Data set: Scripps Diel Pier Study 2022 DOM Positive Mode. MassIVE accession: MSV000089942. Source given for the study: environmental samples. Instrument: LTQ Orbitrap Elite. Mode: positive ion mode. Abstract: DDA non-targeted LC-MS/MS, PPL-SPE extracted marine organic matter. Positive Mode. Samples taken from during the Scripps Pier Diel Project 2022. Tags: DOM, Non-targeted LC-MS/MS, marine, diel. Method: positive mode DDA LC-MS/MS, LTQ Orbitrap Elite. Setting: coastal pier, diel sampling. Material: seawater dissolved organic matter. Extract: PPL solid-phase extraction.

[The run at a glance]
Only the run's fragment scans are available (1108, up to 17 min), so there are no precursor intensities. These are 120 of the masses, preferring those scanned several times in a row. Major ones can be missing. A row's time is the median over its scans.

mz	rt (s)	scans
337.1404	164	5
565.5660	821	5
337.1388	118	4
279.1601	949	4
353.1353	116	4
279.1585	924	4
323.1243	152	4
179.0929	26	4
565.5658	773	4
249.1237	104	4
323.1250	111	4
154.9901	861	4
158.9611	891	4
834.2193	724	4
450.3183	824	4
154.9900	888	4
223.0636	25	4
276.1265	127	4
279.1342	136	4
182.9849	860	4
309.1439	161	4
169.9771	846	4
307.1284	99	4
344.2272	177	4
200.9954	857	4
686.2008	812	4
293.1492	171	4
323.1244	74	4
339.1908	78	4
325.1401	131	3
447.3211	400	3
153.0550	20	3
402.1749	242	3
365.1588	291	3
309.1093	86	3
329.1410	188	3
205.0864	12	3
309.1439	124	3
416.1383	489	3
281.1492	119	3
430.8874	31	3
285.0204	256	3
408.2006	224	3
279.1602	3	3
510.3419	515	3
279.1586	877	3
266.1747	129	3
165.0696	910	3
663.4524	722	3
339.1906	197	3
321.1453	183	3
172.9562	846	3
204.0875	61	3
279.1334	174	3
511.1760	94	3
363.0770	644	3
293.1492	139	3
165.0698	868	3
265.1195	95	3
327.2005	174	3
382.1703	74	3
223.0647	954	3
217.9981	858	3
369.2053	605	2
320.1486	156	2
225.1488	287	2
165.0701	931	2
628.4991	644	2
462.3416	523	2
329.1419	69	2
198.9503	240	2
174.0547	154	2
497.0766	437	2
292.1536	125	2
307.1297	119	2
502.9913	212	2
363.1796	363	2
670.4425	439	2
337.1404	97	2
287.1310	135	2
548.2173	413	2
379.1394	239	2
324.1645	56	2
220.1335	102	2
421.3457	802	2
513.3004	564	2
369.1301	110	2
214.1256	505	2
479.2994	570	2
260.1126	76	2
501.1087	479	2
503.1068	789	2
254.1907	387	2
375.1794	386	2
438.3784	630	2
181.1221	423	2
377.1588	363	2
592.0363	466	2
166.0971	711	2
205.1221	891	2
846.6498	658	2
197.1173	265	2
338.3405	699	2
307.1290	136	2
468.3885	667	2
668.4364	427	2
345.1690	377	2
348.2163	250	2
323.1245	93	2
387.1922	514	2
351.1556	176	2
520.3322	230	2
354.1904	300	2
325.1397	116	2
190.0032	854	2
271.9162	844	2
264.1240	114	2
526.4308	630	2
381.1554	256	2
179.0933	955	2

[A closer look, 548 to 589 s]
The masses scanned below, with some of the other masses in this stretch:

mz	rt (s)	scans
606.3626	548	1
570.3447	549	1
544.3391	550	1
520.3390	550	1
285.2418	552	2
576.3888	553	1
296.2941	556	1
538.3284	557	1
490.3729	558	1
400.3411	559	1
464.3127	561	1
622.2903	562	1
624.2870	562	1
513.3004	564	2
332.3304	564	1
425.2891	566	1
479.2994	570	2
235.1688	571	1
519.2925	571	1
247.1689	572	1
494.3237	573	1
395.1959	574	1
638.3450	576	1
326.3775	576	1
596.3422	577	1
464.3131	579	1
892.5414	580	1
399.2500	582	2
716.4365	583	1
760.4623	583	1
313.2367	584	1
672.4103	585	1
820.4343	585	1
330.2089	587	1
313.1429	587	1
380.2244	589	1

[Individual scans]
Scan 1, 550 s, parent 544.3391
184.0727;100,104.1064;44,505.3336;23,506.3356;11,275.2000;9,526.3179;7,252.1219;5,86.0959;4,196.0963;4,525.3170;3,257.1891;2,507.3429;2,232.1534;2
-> Lipid: LPC 20:4 (C28H50NO7P, [M+H]+).
Annotated peaks: 104.1064 C5H14NO+ | 184.0727 C5H15NO4P+ | 252.1219 C13H18NO4+ | 275.2000 C18H27O2+

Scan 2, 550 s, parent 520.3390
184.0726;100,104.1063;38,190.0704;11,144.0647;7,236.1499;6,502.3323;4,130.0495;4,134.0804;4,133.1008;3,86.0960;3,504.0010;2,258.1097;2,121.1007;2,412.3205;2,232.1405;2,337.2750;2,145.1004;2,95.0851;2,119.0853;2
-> Fragments are those of a lysophosphatidylcholine. Mass fits LPC 18:2, C26H50NO7P, as [M+H]+.
Annotated peaks: 104.1063 C5H14NO+ | 130.0495 C5H8NO3+ | 144.0647 C6H10NO3+ | 184.0726 C5H15NO4P+

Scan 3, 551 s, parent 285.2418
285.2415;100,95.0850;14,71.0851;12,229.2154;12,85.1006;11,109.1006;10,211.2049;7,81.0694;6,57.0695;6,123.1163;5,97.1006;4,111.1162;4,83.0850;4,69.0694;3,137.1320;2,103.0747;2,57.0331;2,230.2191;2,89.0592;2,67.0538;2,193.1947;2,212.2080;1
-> MG 14:0, C17H34O4, [M+H-H2O]+ (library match).
Annotated peaks: 57.0331 C3H5O+ | 57.0695 C4H9+ | 67.0538 C5H7+ | 69.0694 C5H9+ | 71.0851 C5H11+ | 81.0694 C6H9+ | 83.0850 C6H11+ | 85.1006 C6H13+ | 95.0850 C7H11+ | 97.1006 C7H13+ | 103.0747 C5H11O2+ | 109.1006 C8H13+ | 111.1162 C8H15+ | 123.1163 C9H15+ | 137.1320 C10H17+ | 193.1947 C14H25+ (C3H8O3 lost) | 211.2049 C14H27O+ (C3H6O2 lost) | 229.2154 C14H29O2+ (C3H4O lost) | 285.2415 C17H33O3+ precursor

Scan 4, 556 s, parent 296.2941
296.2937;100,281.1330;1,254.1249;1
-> Composition C19H38NO+; not identified further. Possibly formed in the source.

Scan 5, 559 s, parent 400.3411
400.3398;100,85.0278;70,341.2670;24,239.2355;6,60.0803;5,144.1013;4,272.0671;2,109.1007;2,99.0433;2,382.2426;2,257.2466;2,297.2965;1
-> Composition C23H46NO4+; not identified further.
Annotated peaks: 60.0803 C3H10N+ | 85.0278 C4H5O2+ | 144.1013 C7H14NO2+ | 239.2355 C16H31O+ | 341.2670 C20H37O4+ (C3H9N lost) | 400.3398 C23H46NO4+ precursor

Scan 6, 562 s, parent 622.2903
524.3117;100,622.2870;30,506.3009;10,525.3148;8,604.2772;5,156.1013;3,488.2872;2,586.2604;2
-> Ion C36H43F2NO4P+; neutral C36H42F2NO4P, RDBE 16; structure open.
Annotated peaks: 604.2772 C36H41F2NO3P+ (H2O lost) | 622.2870 C36H43F2NO4P+ precursor

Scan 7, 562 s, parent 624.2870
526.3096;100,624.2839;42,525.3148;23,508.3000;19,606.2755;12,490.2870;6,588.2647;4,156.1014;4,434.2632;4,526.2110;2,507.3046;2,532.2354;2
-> Mass differences fit H2O to 606.2755, H3PO4 to 526.3096.

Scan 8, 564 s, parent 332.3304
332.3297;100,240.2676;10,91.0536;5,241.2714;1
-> Benzyl-dimethyl-tetradecylammonium, CCCCCCCCCCCCCC[N+](C)(C)Cc1ccccc1 or a close isomer (C23H42N, [M]+).
Annotated peaks: 91.0536 C7H7+ | 240.2676 C16H34N+ (C7H8 lost) | 332.3297 C23H42N+ precursor

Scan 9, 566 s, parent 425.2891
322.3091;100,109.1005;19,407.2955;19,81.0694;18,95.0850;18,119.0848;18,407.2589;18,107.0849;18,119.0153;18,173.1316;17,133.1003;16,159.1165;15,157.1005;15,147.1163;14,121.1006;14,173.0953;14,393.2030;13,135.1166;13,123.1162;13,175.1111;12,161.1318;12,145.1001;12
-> Tentative composition C24H41O6+.
Annotated peaks: 81.0694 C6H9+ | 95.0850 C7H11+ | 107.0849 C8H11+ | 109.1005 C8H13+ | 119.0848 C9H11+ | 121.1006 C9H13+ | 123.1162 C9H15+ | 133.1003 C10H13+ | 135.1166 C10H15+ | 145.1001 C11H13+ | 147.1163 C11H15+ | 157.1005 C12H13+ | 159.1165 C12H15+ | 161.1318 C12H17+ | 173.0953 C12H13O+ | 173.1316 C13H17+ | 175.1111 C12H15O+

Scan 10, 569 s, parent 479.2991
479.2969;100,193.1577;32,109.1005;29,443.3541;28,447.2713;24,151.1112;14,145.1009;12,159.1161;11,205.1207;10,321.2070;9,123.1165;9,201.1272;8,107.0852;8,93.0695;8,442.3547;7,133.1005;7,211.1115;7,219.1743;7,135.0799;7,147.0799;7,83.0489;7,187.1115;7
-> Tentative composition C27H43O7+.
Annotated peaks: 83.0489 C5H7O+ | 93.0695 C7H9+ | 107.0852 C8H11+ | 109.1005 C8H13+ | 123.1165 C9H15+ | 133.1005 C10H13+ | 135.0799 C9H11O+ | 145.1009 C11H13+ | 147.0799 C10H11O+ | 151.1112 C10H15O+ | 159.1161 C12H15+ | 187.1115 C13H15O+ | 193.1577 C13H21O+ | 201.1272 C14H17O+ | 205.1207 C13H17O2+ | 211.1115 C15H15O+ | 447.2713 C26H39O6+ (CH4O lost) | 479.2969 C27H43O7+ precursor

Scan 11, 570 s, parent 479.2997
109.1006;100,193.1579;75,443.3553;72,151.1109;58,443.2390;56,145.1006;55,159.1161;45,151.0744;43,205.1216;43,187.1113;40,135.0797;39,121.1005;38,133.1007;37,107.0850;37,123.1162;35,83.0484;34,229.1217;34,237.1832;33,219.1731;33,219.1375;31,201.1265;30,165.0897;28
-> Composition C27H43O7+; not identified further.
Annotated peaks: 83.0484 C5H7O+ | 107.0850 C8H11+ | 109.1006 C8H13+ | 121.1005 C9H13+ | 123.1162 C9H15+ | 133.1007 C10H13+ | 135.0797 C9H11O+ | 145.1006 C11H13+ | 151.0744 C9H11O2+ | 151.1109 C10H15O+ | 159.1161 C12H15+ | 165.0897 C10H13O2+ | 187.1113 C13H15O+ | 193.1579 C13H21O+ | 201.1265 C14H17O+ | 205.1216 C13H17O2+ | 219.1375 C14H19O2+ | 219.1731 C15H23O+ | 229.1217 C15H17O2+ | 237.1832 C15H25O2+
Chance of each structure for C27H42O7 [M+H]+: CC=CCCC1CC=CC(O)C(C)(C)C(=O)C(C)C=C(C)C2(C)CC(O)CC(O)(CC(=O)O1)O2 8% | 20,21-didehydroacutiphycin, CC=CCCC1CC=C(C)C(O)C(C)(C)C(=O)C(C)C=C(C)C2CC(O)CC(O)(CC(=O)O1)O2 6% | other 86%

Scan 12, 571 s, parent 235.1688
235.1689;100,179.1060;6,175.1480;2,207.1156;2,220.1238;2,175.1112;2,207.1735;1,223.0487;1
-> C15H23O2+; most likely C15H22O2 as [M+H]+. No structure assigned.
Annotated peaks: 175.1112 C12H15O+ (C3H8O lost) | 175.1480 C13H19+ (C2H4O2 lost) | 179.1060 C11H15O2+ (C4H8 lost) | 207.1735 C14H23O+ (CO lost) | 235.1689 C15H23O2+ precursor

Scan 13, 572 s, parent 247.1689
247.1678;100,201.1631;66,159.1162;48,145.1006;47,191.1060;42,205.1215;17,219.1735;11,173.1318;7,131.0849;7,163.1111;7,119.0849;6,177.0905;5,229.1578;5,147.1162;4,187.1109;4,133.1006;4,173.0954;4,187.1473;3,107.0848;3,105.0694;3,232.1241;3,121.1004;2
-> Composition C16H23O2+; not identified further.
Annotated peaks: 105.0694 C8H9+ | 107.0848 C8H11+ | 119.0849 C9H11+ | 131.0849 C10H11+ | 133.1006 C10H13+ | 145.1006 C11H13+ | 147.1162 C11H15+ | 159.1162 C12H15+ (C4H8O2 lost) | 163.1111 C11H15O+ (C5H8O lost) | 173.0954 C12H13O+ (C4H10O lost) | 173.1318 C13H17+ (C3H6O2 lost) | 177.0905 C11H13O2+ (C5H10 lost) | 187.1109 C13H15O+ (C3H8O lost) | 187.1473 C14H19+ (C2H4O2 lost) | 191.1060 C12H15O2+ (C4H8 lost) | 201.1631 C15H21+ (CH2O2 lost) | 205.1215 C13H17O2+ (C3H6 lost) | 219.1735 C15H23O+ (CO lost) | 229.1578 C16H21O+ (H2O lost) | 247.1678 C16H23O2+ precursor

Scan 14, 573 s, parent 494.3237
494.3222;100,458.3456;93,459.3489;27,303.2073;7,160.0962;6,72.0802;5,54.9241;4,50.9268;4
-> Mass differences fit HCl to 458.3456. Low-mass fragments fit 160.0962 C7H14NO3+, 72.0802 C4H10N+.

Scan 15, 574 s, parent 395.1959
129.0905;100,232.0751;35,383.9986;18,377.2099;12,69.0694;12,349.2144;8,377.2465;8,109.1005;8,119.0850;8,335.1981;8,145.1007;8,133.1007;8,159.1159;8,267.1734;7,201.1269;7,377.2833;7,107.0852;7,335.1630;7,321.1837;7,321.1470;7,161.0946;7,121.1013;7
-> Tentative composition C23H27N2O4+.
Annotated peaks: 69.0694 C5H9+ | 107.0852 C8H11+ | 109.1005 C8H13+ | 119.0850 C9H11+ | 121.1013 C9H13+ | 129.0905 C7H13O2+ | 133.1007 C10H13+ | 145.1007 C11H13+ | 159.1159 C12H15+ | 161.0946 C11H13O+ | 201.1269 C14H17O+ | 232.0751 C16H10NO+ | 267.1734 C19H23O+ | 321.1470 C21H21O3+ (C2H6N2O lost) | 321.1837 C22H25O2+ (CH2N2O2 lost) | 335.1630 C22H23O3+ (CH4N2O lost)

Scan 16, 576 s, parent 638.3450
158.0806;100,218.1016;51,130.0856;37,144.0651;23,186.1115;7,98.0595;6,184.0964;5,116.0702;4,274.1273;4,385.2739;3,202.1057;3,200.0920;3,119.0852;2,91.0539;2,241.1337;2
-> Low-mass fragments fit 158.0806 C7H12NO3+, 144.0651 C6H10NO3+, 130.0856 C6H12NO2+, 98.0595 C5H8NO+.

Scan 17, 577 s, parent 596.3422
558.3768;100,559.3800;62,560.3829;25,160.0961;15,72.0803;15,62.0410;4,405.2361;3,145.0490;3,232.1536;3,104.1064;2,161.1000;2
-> Low-mass fragments fit 160.0961 C7H14NO3+, 72.0803 C4H10N+.

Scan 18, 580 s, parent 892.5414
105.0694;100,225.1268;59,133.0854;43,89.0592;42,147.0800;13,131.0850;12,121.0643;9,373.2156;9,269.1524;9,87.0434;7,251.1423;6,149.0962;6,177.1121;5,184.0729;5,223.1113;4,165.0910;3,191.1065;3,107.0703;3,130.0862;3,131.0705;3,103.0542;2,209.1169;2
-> C48H78NO14+; most likely C48H74O14 as [M+NH4]+. No structure assigned. Class: Benzene and substituted derivatives.
Annotated peaks: 87.0434 C4H7O2+ | 105.0694 C8H9+ | 121.0643 C8H9O+ | 131.0850 C10H11+ | 147.0800 C10H11O+ | 149.0962 C10H13O+ | 223.1113 C16H15O+ | 225.1268 C16H17O+ | 251.1423 C18H19O+ | 269.1524 C18H21O2+ | 373.2156 C26H29O2+

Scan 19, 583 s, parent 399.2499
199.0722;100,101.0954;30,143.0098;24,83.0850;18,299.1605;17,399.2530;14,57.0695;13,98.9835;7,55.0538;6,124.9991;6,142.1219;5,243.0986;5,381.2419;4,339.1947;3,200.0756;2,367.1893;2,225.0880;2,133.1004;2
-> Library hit: Tri(butoxyethyl)phosphate; C18H39O7P; [M+H]+; CCCCOCCOP(=O)(OCCOCCCC)OCCOCCCC.
Annotated peaks: 57.0695 C4H9+ | 83.0850 C6H11+ | 98.9835 H4O4P+ | 101.0954 C6H13O+ | 124.9991 C2H6O4P+ | 143.0098 C2H8O5P+ | 199.0722 C6H16O5P+ | 225.0880 C8H18O5P+ | 243.0986 C8H20O6P+ | 299.1605 C12H28O6P+ | 399.2530 C18H40O7P+ precursor

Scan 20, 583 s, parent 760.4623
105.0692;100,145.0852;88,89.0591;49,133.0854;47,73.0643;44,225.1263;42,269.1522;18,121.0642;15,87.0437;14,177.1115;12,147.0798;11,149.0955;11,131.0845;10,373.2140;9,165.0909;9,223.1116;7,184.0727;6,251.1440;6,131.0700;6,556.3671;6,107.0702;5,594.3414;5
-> Low-mass fragments fit 149.0955 C10H13O+, 145.0852 C7H13O3+, 133.0854 C6H13O3+, 131.0845 C10H11+, 131.0700 C6H11O3+, 121.0642 C8H9O+, 107.0702 C4H11O3+, 105.0692 C8H9+, 89.0591 C4H9O2+, 87.0437 C4H7O2+, 73.0643 C4H9O+. Possible markers: 133.0854 (polyethylene glycol unit), 89.0591 (polyethylene glycol unit).

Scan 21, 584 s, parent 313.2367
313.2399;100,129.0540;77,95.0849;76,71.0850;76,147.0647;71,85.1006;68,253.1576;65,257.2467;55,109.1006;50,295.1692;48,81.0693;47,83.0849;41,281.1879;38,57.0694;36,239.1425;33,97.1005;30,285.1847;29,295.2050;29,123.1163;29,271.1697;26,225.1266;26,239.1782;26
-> Composition C18H33O4+; not identified further.
Annotated peaks: 57.0694 C4H9+ | 71.0850 C5H11+ | 81.0693 C6H9+ | 83.0849 C6H11+ | 85.1006 C6H13+ | 95.0849 C7H11+ | 97.1005 C7H13+ | 109.1006 C8H13+ | 123.1163 C9H15+ | 129.0540 C6H9O3+ | 147.0647 C6H11O4+ | 257.2467 C16H33O2+ (C2O2 lost)

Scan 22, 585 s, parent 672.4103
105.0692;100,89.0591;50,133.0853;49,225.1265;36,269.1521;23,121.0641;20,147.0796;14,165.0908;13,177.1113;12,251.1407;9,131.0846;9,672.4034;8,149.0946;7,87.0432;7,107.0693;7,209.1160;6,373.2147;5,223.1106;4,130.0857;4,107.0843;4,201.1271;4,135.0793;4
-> C38H58NO9+; most likely C38H54O9 as [M+NH4]+. No structure assigned.
Annotated peaks: 87.0432 C4H7O2+ | 105.0692 C8H9+ | 107.0693 C4H11O3+ | 121.0641 C8H9O+ | 131.0846 C10H11+ | 147.0796 C10H11O+ | 149.0946 C10H13O+ | 165.0908 C10H13O2+ | 209.1160 C12H17O3+ | 223.1106 C16H15O+ | 225.1265 C16H17O+ | 269.1521 C18H21O2+
Chance of each structure for C38H54O9 [M+NH4]+: CC(OCCOCCOCCOCCOCCOCCOCCOCCOc1ccc(C(C)c2ccccc2)cc1)c1ccccc1 (in silico) 15% | other 85%

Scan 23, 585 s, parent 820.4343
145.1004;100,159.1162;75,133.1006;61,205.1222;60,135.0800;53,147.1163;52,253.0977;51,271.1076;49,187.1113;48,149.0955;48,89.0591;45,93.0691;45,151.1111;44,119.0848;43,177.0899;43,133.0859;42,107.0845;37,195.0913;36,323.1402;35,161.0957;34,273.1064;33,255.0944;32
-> Low-mass fragments fit 159.1162 C12H15+, 151.1111 C10H15O+, 149.0955 C10H13O+, 147.1163 C11H15+, 145.1004 C11H13+, 135.0800 C9H11O+, 133.1006 C10H13+, 133.0859 C6H13O3+, 119.0848 C9H11+, 107.0845 C8H11+, 93.0691 C7H9+, 89.0591 C4H9O2+. Possible markers: 133.0859 (polyethylene glycol unit), 89.0591 (polyethylene glycol unit).

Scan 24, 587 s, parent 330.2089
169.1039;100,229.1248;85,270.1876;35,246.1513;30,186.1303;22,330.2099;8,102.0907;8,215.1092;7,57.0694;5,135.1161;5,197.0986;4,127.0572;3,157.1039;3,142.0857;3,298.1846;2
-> C17H32NO3S+; most likely C17H31NO3S as [M+H]+. No structure assigned. Class: Carboxylic acids and derivatives.
Annotated peaks: 57.0694 C4H9+ | 102.0907 C5H12NO+ | 135.1161 C10H15+ | 169.1039 C10H17S+ | 186.1303 C10H20NS+ | 215.1092 C11H19O2S+ | 229.1248 C12H21O2S+ | 246.1513 C12H24NO2S+ (C5H8O lost) | 270.1876 C15H28NOS+ (C2H4O2 lost) | 330.2099 C17H32NO3S+ precursor

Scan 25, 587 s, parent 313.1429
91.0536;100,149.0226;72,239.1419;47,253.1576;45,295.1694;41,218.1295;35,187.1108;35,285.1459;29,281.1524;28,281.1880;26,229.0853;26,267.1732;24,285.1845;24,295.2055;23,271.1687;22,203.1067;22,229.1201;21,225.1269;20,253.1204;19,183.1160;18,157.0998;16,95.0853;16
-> [M+H]+ of C19H20O4; probably Benzyl butyl phthalate, CCCCOC(=O)c1ccccc1C(=O)OCc1ccccc1 or a near isomer.
Annotated peaks: 91.0536 C7H7+ | 95.0853 C7H11+ | 149.0226 C8H5O3+ | 157.0998 C12H13+ | 183.1160 C14H15+ | 187.1108 C13H15O+ | 218.1295 C14H18O2+• | 225.1269 C16H17O+ (C3H4O3 lost) | 229.0853 C14H13O3+ (C5H8O lost) | 239.1419 C17H19O+ (C2H2O3 lost) | 253.1204 C17H17O2+ (C2H4O2 lost)
Chance of each structure for C19H20O4 [M+H]+: Benzyl butyl phthalate, CCCCOC(=O)c1ccccc1C(=O)OCc1ccccc1 44% | other 56%

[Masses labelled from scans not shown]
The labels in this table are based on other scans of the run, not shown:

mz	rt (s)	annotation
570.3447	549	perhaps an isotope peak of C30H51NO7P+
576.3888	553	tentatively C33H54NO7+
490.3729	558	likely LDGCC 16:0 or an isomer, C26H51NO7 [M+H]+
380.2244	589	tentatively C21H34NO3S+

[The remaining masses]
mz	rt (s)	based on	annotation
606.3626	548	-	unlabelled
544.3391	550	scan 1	LPC 20:4, C28H50NO7P [M+H]+
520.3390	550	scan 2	LPC 18:2, C26H50NO7P [M+H]+
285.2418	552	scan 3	putatively MG 14:0, C17H34O4 [M+H-H2O]+
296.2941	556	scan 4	probably C19H38NO+
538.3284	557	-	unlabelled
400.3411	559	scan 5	C23H46NO4+
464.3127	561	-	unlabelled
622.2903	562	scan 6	C36H43F2NO4P+
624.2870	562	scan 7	unlabelled
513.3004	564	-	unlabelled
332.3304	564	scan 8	Benzyl-dimethyl-tetradecylammonium or an isomer, C23H42N [M]+, usually a lab contaminant
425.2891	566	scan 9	tentatively C24H41O6+
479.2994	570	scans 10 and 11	tentatively C27H43O7+
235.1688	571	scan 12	probably C15H22O2 [M+H]+
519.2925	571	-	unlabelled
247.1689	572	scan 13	C16H23O2+
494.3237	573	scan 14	unlabelled
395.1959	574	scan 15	tentatively C23H27N2O4+
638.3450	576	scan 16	unlabelled
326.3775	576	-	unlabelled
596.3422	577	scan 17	unlabelled
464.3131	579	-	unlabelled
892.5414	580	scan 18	probably C48H74O14 [M+NH4]+
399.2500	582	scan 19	putatively Tri(butoxyethyl)phosphate, C18H39O7P [M+H]+, usually a lab contaminant
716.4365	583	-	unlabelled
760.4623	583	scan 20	unlabelled
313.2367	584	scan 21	C18H33O4+
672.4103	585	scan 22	probably C38H54O9 [M+NH4]+
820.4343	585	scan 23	unlabelled
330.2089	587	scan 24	probably C17H31NO3S [M+H]+
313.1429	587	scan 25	likely Benzyl butyl phthalate or an isomer, C19H20O4 [M+H]+, usually a lab contaminant